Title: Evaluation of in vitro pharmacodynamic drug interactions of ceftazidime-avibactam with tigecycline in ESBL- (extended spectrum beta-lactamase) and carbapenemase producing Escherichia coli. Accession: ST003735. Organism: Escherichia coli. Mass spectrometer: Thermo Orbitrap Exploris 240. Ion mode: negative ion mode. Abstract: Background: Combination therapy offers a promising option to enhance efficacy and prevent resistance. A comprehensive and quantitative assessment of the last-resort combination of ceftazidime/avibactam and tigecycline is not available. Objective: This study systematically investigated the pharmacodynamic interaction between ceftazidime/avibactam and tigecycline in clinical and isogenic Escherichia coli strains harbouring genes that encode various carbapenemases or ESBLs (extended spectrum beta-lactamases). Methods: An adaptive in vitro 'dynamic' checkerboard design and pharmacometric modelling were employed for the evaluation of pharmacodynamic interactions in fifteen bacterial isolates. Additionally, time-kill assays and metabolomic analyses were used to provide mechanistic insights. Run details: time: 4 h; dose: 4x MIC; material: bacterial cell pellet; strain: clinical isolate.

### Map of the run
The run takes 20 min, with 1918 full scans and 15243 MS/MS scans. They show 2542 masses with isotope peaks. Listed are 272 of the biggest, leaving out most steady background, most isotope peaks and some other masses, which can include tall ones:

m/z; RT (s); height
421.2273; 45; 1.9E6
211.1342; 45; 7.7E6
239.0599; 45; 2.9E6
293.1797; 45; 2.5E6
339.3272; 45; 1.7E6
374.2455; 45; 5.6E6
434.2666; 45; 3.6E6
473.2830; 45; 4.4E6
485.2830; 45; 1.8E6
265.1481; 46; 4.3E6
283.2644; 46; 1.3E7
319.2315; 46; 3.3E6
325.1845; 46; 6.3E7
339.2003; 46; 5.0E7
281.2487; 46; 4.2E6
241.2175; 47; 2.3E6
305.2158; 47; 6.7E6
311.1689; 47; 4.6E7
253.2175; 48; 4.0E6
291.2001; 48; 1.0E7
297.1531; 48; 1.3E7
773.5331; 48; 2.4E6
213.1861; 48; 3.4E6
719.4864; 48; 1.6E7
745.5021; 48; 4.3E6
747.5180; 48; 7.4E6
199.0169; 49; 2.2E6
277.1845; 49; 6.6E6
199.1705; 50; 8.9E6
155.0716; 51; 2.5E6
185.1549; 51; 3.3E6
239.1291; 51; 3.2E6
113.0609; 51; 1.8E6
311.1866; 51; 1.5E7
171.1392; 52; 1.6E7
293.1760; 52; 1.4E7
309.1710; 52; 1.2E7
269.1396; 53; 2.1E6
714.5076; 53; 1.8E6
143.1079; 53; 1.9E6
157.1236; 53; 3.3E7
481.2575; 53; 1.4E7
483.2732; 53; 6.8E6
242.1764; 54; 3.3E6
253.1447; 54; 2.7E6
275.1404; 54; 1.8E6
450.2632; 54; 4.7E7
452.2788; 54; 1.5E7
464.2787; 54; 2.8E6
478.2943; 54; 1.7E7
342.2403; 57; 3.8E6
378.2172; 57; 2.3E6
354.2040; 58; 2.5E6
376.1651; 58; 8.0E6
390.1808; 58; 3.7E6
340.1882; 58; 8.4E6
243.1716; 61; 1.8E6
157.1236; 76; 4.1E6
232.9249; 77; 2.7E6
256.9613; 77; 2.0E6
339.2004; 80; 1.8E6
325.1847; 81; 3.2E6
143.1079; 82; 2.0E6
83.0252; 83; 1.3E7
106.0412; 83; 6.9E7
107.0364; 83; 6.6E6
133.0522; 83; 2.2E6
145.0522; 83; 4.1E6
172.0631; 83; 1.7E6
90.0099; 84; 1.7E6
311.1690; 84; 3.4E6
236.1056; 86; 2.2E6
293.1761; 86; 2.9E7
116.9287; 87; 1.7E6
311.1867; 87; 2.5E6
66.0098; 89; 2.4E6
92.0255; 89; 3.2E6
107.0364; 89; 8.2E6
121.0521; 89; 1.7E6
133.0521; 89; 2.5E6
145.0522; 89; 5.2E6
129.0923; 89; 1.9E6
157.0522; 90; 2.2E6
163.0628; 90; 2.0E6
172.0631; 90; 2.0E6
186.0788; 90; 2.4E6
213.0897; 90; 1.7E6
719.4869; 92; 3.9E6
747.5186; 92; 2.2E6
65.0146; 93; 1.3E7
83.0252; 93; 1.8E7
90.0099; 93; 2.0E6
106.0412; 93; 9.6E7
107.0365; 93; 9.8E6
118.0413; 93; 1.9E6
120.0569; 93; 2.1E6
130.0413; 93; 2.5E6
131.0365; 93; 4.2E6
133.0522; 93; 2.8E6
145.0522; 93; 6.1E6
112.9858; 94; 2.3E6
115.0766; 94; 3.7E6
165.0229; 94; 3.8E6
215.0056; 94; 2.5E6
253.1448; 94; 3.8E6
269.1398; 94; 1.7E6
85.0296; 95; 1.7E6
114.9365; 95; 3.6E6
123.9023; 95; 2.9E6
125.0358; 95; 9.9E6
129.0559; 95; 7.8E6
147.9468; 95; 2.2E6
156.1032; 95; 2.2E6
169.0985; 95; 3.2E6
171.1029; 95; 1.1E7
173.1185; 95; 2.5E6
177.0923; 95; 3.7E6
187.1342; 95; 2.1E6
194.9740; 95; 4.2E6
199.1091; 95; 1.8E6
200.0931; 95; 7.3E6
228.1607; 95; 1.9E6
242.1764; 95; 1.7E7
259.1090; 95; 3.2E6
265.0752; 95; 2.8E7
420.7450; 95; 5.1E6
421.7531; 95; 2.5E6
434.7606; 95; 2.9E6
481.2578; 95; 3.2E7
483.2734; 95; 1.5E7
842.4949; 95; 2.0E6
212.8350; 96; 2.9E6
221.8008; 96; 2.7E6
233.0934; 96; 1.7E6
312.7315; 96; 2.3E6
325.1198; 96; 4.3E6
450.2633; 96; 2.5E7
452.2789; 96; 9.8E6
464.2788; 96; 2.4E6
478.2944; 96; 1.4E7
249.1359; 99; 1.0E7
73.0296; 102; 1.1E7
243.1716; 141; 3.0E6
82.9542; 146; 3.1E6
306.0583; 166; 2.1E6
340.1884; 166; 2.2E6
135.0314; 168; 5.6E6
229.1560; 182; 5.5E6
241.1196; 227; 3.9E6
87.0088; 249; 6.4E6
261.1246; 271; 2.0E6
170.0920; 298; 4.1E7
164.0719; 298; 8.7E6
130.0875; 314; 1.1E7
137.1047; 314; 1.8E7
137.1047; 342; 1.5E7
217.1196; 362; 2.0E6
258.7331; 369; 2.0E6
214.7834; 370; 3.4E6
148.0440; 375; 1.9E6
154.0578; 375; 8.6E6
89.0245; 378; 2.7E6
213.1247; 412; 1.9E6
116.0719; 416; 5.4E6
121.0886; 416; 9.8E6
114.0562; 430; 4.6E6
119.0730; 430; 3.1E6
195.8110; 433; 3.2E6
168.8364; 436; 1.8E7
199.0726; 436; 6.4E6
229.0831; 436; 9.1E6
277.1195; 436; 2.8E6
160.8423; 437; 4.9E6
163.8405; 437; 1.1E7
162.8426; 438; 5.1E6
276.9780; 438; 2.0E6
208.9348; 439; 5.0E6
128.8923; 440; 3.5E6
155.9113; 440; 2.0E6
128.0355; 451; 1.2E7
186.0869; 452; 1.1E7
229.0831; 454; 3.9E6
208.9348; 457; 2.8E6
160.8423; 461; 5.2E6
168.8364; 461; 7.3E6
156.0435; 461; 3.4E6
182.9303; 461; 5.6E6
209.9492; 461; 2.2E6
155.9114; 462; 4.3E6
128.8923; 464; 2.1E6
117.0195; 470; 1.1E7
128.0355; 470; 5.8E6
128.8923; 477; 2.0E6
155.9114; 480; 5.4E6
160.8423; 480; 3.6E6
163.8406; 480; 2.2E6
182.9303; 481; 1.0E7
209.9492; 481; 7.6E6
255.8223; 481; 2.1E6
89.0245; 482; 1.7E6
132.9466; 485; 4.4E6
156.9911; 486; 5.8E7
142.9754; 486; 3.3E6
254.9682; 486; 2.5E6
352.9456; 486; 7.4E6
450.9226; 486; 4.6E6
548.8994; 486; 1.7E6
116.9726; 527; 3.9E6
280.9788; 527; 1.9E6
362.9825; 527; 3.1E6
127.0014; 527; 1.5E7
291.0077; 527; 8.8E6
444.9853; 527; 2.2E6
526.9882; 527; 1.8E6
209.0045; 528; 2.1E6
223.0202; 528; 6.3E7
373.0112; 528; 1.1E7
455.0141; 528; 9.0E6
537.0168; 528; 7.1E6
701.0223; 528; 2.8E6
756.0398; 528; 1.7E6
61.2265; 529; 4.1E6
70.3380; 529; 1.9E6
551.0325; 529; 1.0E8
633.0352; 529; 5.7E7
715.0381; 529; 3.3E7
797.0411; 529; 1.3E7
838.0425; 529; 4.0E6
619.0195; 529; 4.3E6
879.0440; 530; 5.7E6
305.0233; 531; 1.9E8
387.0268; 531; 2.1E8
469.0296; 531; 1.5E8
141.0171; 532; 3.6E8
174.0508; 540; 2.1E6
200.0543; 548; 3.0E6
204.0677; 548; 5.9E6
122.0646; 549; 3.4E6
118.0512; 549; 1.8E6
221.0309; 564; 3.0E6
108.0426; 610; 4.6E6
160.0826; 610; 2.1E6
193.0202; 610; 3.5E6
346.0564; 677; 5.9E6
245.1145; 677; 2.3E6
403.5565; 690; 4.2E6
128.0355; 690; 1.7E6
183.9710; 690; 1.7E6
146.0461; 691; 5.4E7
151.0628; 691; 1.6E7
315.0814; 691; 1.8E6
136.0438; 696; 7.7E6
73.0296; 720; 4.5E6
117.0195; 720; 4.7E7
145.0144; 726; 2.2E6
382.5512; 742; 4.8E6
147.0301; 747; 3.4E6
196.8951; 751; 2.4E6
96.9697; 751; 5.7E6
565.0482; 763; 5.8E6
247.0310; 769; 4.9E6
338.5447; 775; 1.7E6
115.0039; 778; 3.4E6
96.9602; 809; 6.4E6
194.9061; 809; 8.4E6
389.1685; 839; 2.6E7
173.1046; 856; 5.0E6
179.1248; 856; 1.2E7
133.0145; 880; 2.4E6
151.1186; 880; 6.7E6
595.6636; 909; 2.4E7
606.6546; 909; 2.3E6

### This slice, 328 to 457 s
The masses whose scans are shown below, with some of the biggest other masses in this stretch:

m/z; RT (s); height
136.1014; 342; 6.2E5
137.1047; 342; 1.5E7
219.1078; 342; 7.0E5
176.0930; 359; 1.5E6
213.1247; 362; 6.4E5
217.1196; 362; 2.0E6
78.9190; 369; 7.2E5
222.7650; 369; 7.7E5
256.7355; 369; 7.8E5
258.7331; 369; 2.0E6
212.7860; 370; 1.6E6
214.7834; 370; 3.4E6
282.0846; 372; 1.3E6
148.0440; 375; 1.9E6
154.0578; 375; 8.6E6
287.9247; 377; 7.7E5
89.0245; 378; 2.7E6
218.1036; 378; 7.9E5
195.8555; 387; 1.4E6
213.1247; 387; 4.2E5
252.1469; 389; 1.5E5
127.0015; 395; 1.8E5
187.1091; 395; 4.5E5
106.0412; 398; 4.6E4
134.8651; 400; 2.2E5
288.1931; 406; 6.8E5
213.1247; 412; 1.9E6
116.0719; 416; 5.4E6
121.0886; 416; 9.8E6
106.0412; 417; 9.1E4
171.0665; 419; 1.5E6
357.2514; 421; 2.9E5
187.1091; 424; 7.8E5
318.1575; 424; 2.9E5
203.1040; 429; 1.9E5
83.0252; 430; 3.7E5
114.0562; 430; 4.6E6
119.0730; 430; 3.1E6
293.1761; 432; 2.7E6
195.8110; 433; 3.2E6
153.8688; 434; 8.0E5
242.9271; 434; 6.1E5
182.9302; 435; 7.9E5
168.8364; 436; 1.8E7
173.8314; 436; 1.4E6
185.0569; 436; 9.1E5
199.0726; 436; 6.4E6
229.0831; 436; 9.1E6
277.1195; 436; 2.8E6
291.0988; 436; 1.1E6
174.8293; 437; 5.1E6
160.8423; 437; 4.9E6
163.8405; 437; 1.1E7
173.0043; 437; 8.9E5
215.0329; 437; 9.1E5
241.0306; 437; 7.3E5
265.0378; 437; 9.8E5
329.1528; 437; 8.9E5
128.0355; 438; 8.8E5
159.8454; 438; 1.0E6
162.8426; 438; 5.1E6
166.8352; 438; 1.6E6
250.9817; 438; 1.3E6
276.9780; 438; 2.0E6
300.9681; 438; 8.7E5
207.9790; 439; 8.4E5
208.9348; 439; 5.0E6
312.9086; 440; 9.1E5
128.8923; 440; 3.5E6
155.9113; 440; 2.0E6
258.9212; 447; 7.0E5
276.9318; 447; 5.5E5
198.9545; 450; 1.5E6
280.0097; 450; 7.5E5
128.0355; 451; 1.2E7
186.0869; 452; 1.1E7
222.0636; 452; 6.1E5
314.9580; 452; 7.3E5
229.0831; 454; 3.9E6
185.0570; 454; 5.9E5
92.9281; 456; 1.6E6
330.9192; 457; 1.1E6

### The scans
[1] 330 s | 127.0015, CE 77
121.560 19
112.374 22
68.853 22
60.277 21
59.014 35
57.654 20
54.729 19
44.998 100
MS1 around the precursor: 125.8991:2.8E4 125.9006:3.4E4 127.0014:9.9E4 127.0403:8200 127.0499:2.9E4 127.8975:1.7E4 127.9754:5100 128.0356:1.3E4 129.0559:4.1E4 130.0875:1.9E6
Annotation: Reads as salt cluster ion (C3H4O4Na-).

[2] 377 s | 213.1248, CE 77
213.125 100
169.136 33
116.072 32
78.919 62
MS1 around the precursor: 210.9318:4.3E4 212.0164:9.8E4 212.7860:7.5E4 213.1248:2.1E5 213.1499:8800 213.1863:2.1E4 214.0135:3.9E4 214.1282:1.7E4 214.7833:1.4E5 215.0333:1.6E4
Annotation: Tentative composition C10H17N2O3-.
Peaks:
- 116.072 C5H10NO2- loss of C5H7NO
- 169.136 C9H17N2O- loss of CO2
- 213.125 C10H17N2O3- (precursor)

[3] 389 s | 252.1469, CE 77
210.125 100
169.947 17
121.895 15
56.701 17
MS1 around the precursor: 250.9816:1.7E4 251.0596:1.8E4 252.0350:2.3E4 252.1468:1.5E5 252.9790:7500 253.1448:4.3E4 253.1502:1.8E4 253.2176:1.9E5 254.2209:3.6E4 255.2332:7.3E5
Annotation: Tentative composition C11H18N5O2-.
Peaks:
- 210.125 C10H16N3O2- loss of CH2N2
Possible structures for C11H19N5O2 [M-H]- (probability):
- Verpacamide A, NC(N)=NCCCC1NC(=O)C2CCCN2C1=O 0.37
- other 0.63

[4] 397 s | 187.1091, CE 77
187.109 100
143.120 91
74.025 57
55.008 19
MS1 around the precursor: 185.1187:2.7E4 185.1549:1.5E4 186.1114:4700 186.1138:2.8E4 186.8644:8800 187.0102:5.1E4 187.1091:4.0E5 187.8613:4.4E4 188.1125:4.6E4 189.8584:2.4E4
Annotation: Ion C8H15N2O3-, likely [M-H]- of C8H16N2O3; structure open.
Peaks:
- 74.025 C2H4NO2-
- 143.120 C7H15N2O- loss of CO2
- 187.109 C8H15N2O3- (precursor)
Possible structures for C8H16N2O3 [M-H]- (probability):
- CN(C)CCCC(=O)NCC(=O)O (in silico) 0.10
- CCCNC(C)C(=O)NCC(=O)O (in silico) 0.03
- other 0.87

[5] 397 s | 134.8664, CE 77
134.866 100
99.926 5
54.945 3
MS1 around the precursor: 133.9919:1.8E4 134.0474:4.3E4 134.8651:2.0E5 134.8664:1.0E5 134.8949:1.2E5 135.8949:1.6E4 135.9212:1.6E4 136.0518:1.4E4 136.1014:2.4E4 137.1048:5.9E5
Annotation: Reads as inorganic or metal-containing ion. This scan alone may not settle the call. The spectrum may be mixed.

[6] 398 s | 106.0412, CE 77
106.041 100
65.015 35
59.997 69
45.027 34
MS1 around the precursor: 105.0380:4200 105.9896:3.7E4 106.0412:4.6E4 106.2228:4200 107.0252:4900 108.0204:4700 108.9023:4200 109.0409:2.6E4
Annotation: Tentative composition C5H4N3-.

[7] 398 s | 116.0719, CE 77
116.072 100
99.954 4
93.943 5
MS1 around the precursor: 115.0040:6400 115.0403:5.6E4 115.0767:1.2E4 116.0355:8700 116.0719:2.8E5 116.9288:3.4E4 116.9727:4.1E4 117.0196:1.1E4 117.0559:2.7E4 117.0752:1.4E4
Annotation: Ion formula C5H10NO2-; adduct and structure open. This scan alone may not settle the call.

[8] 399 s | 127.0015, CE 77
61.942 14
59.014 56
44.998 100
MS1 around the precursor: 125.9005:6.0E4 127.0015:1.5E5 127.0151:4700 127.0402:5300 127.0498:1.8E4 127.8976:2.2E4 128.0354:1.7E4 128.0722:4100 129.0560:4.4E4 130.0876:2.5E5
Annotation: Reads as salt cluster ion (C3H4O4Na-).

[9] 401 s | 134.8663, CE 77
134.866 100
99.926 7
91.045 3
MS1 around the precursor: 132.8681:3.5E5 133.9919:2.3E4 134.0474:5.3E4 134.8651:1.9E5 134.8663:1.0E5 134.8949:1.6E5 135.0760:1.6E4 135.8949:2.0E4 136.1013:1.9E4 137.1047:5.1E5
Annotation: Reads as inorganic or metal-containing ion. This scan alone may not settle the call. The spectrum may be mixed.

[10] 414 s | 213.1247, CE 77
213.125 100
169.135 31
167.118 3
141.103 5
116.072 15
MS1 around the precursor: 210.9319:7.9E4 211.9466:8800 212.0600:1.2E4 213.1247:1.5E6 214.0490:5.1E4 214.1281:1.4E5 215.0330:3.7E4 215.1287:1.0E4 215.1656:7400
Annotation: Ion formula C10H17N2O3-; adduct and structure open.
Peaks:
- 116.072 C5H10NO2- loss of C5H7NO
- 141.103 C7H13N2O- loss of C3H4O2
- 167.118 C9H15N2O- loss of CH2O2
- 169.135 C9H17N2O- loss of CO2
- 213.125 C10H17N2O3- (precursor)

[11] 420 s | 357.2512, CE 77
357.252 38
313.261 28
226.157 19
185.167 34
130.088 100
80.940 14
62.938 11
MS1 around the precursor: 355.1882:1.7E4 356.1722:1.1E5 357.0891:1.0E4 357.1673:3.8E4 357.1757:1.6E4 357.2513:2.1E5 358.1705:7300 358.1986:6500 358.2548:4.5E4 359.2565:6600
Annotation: Tentative composition C17H33N4O4-.
Peaks:
- 130.088 C6H12NO2-
- 185.167 C10H21N2O-
- 226.157 C11H20N3O2-
- 313.261 C16H33N4O2- loss of CO2
- 357.252 C17H33N4O4- (precursor)
Possible structures for C17H34N4O4 [M-H]- (probability):
- Lys-Val-Leu, CC(C)CC(NC(=O)C(NC(=O)C(N)CCCCN)C(C)C)C(=O)O 0.14
- Lys-Val-Ile, CCC(C)C(NC(=O)C(NC(=O)C(N)CCCCN)C(C)C)C(=O)O 0.08
- Val-Lys-Leu, CC(C)CC(NC(=O)C(CCCCN)NC(=O)C(N)C(C)C)C(=O)O 0.07
- other 0.71

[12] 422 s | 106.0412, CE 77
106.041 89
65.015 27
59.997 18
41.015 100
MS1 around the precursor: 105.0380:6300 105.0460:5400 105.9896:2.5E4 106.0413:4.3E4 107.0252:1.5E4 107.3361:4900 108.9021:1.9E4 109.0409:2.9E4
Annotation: Ion C5H4N3-, likely [M-H]- of C5H5N3; structure open.
Peaks:
- 65.015 C3HN2- loss of C2H3N
- 106.041 C5H4N3- (precursor)

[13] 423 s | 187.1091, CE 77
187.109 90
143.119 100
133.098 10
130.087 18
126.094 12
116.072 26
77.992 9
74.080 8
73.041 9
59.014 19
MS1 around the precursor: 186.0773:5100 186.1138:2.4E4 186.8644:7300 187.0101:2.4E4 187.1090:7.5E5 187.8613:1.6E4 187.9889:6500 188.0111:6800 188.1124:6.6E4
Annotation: Ion C8H15N2O3-, likely [M-H]- of C8H16N2O3; structure open. Likely class: Carboxylic acids and derivatives.
Peaks:
- 59.014 C2H3O2-
- 73.041 C2H5N2O-
- 116.072 C5H10NO2- loss of C3H5NO
- 126.094 C7H12NO- loss of CH3NO2
- 130.087 C6H12NO2- loss of C2H3NO
- 133.098 C5H13N2O2- loss of C3H2O
- 143.119 C7H15N2O- loss of CO2
- 187.109 C8H15N2O3- (precursor)
Possible structures for C8H16N2O3 [M-H]- (probability):
- Ala-Val, CC(N)C(=O)NC(C(=O)O)C(C)C 0.34
- Gly-Leu, CC(C)CC(NC(=O)CN)C(=O)O 0.12
- Gly-Ile, CCC(C)C(NC(=O)CN)C(=O)O 0.06
- other 0.48

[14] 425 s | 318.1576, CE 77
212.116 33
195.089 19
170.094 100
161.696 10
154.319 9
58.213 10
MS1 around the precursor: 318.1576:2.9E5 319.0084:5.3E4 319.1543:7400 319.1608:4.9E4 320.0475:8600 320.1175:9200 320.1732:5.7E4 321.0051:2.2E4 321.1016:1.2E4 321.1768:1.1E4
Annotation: [M-H]- of C15H21N5O3; probably N=C(N)NCCCC1NC(=O)C(Cc2ccc(O)cc2)NC1=O or a near isomer. Likely class: Carboxylic acids and derivatives.
Peaks:
- 170.094 C7H12N3O2-
- 195.089 C8H11N4O2-
- 212.116 C8H14N5O2-

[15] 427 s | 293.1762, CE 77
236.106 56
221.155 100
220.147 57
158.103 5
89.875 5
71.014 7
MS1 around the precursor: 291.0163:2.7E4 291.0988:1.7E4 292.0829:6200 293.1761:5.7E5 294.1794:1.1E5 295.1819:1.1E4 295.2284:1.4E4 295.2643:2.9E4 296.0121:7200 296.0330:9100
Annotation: Precursor ion composition C17H25O4-; no structure assigned.
Peaks:
- 71.014 C3H3O2-
- 220.147 C14H20O2-•
- 221.155 C14H21O2- loss of C3H4O2
- 236.106 C13H16O4-•

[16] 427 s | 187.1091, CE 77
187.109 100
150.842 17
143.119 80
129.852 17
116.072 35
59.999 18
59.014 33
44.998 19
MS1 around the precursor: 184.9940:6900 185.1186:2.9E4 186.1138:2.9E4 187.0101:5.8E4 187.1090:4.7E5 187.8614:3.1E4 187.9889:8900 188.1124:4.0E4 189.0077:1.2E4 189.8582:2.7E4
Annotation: Ion C8H15N2O3-, likely [M-H]- of C8H16N2O3; structure open.
Peaks:
- 44.998 CHO2-
- 59.014 C2H3O2-
- 116.072 C5H10NO2- loss of C3H5NO
- 143.119 C7H15N2O- loss of CO2
- 187.109 C8H15N2O3- (precursor)
Possible structures for C8H16N2O3 [M-H]- (probability):
- Ala-Val, CC(N)C(=O)NC(C(=O)O)C(C)C 0.37
- other 0.63

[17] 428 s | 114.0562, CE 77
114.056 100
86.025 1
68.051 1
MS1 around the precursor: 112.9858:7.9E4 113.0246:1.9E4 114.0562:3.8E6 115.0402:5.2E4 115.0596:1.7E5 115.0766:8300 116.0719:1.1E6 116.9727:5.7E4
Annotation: Ion formula C5H8NO2-; adduct and structure open.
Peaks:
- 68.051 C4H6N- loss of CH2O2
- 86.025 C3H4NO2- loss of C2H4
- 114.056 C5H8NO2- (precursor)

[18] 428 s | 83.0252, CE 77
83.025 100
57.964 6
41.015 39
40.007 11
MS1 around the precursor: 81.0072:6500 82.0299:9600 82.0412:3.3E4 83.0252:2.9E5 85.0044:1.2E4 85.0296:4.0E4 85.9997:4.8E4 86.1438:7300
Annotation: Ion formula C3H3N2O-; adduct and structure open.
Possible structures for C3H4N2O [M-H]- (probability):
- 1,3-Dihydroimidazol-2-one, O=c1[nH]cc[nH]1 0.28
- Cyanoacetamide, N#CCC(N)=O 0.06
- 4H-1,3-oxazol-5-imine, N=C1CN=CO1 0.05
- other 0.61

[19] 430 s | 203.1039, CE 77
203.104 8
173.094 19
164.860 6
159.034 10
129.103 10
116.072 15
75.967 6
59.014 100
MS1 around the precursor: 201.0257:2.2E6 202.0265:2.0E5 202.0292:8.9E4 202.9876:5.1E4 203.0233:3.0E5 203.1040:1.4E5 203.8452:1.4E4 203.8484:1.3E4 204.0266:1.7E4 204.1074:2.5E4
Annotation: Ion formula C8H15N2O4-; adduct and structure open.
Peaks:
- 59.014 C2H3O2-
- 116.072 C5H10NO2- loss of C3H5NO2
- 129.103 C6H13N2O- loss of C2H2O3
- 173.094 C7H13N2O3- loss of CH2O
- 203.104 C8H15N2O4- (precursor)

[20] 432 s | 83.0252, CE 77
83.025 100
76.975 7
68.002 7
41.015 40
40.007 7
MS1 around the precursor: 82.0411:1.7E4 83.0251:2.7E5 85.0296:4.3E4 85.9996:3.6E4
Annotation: Ion C3H3N2O-, likely [M-H]- of C3H4N2O; structure open.
Peaks:
- 68.002 C2N2O-•
- 83.025 C3H3N2O- (precursor)
Possible structures for C3H4N2O [M-H]- (probability):
- N-cyanoacetamide, CC(=O)NC#N 0.43
- other 0.57

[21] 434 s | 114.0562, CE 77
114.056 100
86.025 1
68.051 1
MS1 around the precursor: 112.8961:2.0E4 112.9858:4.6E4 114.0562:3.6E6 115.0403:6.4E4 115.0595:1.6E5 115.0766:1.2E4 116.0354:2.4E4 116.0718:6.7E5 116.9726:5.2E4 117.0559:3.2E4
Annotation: Ion formula C5H8NO2-; adduct and structure open.
Peaks:
- 68.051 C4H6N- loss of CH2O2
- 86.025 C3H4NO2- loss of C2H4
- 114.056 C5H8NO2- (precursor)

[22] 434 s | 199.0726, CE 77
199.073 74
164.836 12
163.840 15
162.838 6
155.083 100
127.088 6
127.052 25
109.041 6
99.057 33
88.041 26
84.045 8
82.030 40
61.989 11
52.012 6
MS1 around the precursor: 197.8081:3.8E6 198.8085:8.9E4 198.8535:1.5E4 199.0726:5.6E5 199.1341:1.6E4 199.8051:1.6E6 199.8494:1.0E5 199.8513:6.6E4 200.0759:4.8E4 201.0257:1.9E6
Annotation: Ion formula C8H11N2O4-; adduct and structure open.
Peaks:
- 82.030 C4H4NO-
- 84.045 C4H6NO-
- 88.041 C3H6NO2-
- 99.057 C4H7N2O-
- 109.041 C5H5N2O- loss of C3H6O3
- 127.052 C5H7N2O2- loss of C3H4O2
- 127.088 C6H11N2O- loss of C2O3
- 155.083 C7H11N2O2- loss of CO2
- 199.073 C8H11N2O4- (precursor)

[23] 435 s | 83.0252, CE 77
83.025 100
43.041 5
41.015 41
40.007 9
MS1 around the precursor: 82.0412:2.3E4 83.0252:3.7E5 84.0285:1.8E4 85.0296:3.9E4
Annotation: Ion formula C3H3N2O-; adduct and structure open.
Possible structures for C3H4N2O [M-H]- (probability):
- 1,3-Dihydroimidazol-2-one, O=c1[nH]cc[nH]1 0.28
- Cyanoacetamide, N#CCC(N)=O 0.06
- 4H-1,3-oxazol-5-imine, N=C1CN=CO1 0.05
- other 0.61

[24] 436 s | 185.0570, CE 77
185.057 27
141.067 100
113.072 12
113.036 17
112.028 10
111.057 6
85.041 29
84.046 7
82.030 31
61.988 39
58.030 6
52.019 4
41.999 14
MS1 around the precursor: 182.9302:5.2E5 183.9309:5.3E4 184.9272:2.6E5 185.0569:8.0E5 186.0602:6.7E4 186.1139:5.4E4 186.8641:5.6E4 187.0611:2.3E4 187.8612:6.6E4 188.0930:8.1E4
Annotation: Ion formula C7H9N2O4-; adduct and structure open.
Peaks:
- 41.999 CNO-
- 58.030 C2H4NO-
- 82.030 C4H4NO-
- 84.046 C4H6NO-
- 85.041 C3H5N2O-
- 111.057 C5H7N2O- loss of C2H2O3
- 112.028 C4H4N2O2-•
- 113.036 C4H5N2O2- loss of C3H4O2
- 113.072 C5H9N2O- loss of C2O3
- 141.067 C6H9N2O2- loss of CO2
- 185.057 C7H9N2O4- (precursor)

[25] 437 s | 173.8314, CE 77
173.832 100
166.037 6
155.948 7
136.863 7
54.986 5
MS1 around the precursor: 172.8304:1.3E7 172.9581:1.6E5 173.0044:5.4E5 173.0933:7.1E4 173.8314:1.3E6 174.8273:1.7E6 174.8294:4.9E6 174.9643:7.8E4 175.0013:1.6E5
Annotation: Reads as inorganic or metal-containing ion.

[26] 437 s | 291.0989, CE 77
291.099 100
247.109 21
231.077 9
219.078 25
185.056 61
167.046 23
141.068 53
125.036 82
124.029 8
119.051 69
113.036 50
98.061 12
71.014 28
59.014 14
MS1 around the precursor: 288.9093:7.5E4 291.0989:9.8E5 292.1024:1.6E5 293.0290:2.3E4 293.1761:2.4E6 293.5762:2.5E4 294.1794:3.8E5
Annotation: Ion formula C14H15N2O5-; adduct and structure open.
Peaks:
- 59.014 C2H3O2-
- 71.014 C3H3O2-
- 98.061 C5H8NO-
- 113.036 C4H5N2O2-
- 119.051 C8H7O-
- 124.029 C5H4N2O2-•
- 125.036 C5H5N2O2-
- 141.068 C6H9N2O2-
- 167.046 C7H7N2O3-
- 185.056 C7H9N2O4-
- 219.078 C11H11N2O3- loss of C3H4O2
- 247.109 C13H15N2O3- loss of CO2
- 291.099 C14H15N2O5- (precursor)

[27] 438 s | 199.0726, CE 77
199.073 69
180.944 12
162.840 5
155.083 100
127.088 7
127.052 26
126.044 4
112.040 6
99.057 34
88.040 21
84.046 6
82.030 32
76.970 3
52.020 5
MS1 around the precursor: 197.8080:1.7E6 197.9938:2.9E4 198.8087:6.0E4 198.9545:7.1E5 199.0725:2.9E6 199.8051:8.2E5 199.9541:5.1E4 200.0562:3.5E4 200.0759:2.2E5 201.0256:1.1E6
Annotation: [M-H]- of C8H12N2O4; probably 2-[[(2S)-5-oxopyrrolidine-2-carbonyl]amino]propanoic acid, CC(NC(=O)C1CCC(=O)N1)C(=O)O or a near isomer. Likely class: Carboxylic acids and derivatives.
Peaks:
- 52.020 C3H2N-
- 82.030 C4H4NO-
- 84.046 C4H6NO-
- 88.040 C3H6NO2-
- 99.057 C4H7N2O-
- 112.040 C5H6NO2- loss of C3H5NO2
- 127.052 C5H7N2O2- loss of C3H4O2
- 127.088 C6H11N2O- loss of C2O3
- 155.083 C7H11N2O2- loss of CO2
- 199.073 C8H11N2O4- (precursor)

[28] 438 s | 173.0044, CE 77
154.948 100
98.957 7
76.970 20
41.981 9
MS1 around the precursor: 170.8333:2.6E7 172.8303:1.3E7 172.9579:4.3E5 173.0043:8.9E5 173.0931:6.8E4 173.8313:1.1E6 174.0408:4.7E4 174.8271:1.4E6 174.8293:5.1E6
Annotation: Reads as inorganic or metal-containing ion. The spectrum may be mixed.

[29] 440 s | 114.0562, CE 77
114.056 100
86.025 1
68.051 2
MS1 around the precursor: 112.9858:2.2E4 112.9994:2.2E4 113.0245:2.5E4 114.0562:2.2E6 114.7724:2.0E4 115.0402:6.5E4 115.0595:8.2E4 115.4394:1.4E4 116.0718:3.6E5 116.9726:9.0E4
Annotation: Ion formula C5H8NO2-; adduct and structure open. Likely class: Carboxylic acids and derivatives.
Peaks:
- 68.051 C4H6N- loss of CH2O2
- 86.025 C3H4NO2- loss of C2H4
- 114.056 C5H8NO2- (precursor)

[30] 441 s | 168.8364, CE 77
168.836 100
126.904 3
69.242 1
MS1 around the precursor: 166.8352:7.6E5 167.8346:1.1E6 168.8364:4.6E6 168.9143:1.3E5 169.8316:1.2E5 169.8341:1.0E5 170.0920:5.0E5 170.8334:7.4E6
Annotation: Reads as inorganic or metal-containing ion. This scan alone may not settle the call.

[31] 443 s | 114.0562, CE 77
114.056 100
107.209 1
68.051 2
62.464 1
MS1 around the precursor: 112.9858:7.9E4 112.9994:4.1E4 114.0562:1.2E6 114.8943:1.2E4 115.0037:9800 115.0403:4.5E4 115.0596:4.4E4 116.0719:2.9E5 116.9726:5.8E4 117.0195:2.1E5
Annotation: Ion formula C5H8NO2-; adduct and structure open. This scan alone may not settle the call.

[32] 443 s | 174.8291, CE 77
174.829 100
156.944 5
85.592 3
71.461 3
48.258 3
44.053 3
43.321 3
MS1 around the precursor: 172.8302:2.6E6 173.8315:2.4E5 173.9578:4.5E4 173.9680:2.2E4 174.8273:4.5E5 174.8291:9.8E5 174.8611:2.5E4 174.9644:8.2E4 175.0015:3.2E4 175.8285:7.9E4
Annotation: Reads as inorganic or metal-containing ion. This scan alone may not settle the call.

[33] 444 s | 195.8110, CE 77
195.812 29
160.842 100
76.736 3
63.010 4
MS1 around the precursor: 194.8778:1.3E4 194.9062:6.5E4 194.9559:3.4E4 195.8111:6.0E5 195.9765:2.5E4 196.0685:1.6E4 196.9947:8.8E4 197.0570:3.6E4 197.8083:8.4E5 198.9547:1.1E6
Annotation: Reads as inorganic or metal-containing ion. This scan alone may not settle the call.

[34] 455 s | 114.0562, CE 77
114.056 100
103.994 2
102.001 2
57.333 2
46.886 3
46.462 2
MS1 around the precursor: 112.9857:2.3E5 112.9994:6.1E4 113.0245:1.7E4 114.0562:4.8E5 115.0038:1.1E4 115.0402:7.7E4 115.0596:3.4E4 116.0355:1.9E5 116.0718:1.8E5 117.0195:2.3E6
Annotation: Ion formula C5H8NO2-; adduct and structure open. This scan alone may not settle the call.

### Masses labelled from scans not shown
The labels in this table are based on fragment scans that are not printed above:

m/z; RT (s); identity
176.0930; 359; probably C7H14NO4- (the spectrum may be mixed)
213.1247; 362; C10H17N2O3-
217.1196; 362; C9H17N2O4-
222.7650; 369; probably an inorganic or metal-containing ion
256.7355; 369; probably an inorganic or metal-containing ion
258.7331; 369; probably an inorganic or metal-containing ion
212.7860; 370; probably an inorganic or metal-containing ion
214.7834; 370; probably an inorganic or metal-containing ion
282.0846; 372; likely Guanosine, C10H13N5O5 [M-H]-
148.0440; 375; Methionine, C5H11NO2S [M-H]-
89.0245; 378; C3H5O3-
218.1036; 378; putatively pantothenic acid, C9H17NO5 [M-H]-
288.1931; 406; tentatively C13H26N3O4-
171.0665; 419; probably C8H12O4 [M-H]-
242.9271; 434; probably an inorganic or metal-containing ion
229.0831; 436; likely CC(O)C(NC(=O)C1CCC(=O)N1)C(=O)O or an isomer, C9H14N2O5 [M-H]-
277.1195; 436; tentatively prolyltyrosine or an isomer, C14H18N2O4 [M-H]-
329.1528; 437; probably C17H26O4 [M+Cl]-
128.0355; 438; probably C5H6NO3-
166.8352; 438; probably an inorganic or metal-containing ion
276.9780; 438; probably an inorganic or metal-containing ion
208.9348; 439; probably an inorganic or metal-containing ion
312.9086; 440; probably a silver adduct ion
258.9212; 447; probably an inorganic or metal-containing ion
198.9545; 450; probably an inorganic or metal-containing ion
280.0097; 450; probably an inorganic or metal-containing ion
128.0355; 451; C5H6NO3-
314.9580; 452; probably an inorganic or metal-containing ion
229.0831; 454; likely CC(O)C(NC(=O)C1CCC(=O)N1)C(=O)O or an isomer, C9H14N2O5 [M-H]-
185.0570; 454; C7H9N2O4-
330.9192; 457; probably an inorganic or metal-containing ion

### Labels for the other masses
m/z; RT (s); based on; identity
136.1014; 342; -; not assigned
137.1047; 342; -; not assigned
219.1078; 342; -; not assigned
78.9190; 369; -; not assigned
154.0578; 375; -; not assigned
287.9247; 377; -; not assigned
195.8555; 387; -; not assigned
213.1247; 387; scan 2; tentatively C10H17N2O3-
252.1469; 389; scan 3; tentatively C11H18N5O2-
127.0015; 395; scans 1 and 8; probably a salt cluster ion
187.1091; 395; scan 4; probably C8H16N2O3 [M-H]-
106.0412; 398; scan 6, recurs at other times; tentatively C5H4N3- (perhaps background, or a peak's tail)
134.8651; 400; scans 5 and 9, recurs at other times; probably an inorganic or metal-containing ion (perhaps background, or a peak's tail)
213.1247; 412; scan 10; C10H17N2O3-
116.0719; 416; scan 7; probably C5H10NO2-
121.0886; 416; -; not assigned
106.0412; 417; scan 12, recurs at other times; probably C5H5N3 [M-H]- (perhaps background, or a peak's tail)
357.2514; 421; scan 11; tentatively C17H33N4O4-
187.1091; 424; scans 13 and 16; probably C8H16N2O3 [M-H]-
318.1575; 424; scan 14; likely N=C(N)NCCCC1NC(=O)C(Cc2ccc(O)cc2)NC1=O or an isomer, C15H21N5O3 [M-H]-
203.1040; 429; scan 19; C8H15N2O4-
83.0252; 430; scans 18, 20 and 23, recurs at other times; probably C3H4N2O [M-H]- (perhaps background, or a peak's tail)
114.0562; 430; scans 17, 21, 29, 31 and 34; C5H8NO2-
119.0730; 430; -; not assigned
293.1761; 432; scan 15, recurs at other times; C17H25O4- (perhaps background, or a peak's tail)
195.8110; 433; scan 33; probably an inorganic or metal-containing ion
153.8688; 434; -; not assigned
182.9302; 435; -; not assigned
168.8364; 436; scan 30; probably an inorganic or metal-containing ion
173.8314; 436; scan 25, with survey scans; probably an isotope peak of 170.8334
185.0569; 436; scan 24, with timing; C7H9N2O4-, probably an in-source fragment of the molecule that gives 291.0988 (C14H15N2O5-)
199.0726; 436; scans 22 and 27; likely 2-[[(2S)-5-oxopyrrolidine-2-carbonyl]amino]propanoic acid or an isomer, C8H12N2O4 [M-H]-
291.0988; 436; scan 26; C14H15N2O5-
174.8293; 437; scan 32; probably an inorganic or metal-containing ion
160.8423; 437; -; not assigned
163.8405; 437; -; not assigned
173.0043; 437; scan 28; probably an inorganic or metal-containing ion
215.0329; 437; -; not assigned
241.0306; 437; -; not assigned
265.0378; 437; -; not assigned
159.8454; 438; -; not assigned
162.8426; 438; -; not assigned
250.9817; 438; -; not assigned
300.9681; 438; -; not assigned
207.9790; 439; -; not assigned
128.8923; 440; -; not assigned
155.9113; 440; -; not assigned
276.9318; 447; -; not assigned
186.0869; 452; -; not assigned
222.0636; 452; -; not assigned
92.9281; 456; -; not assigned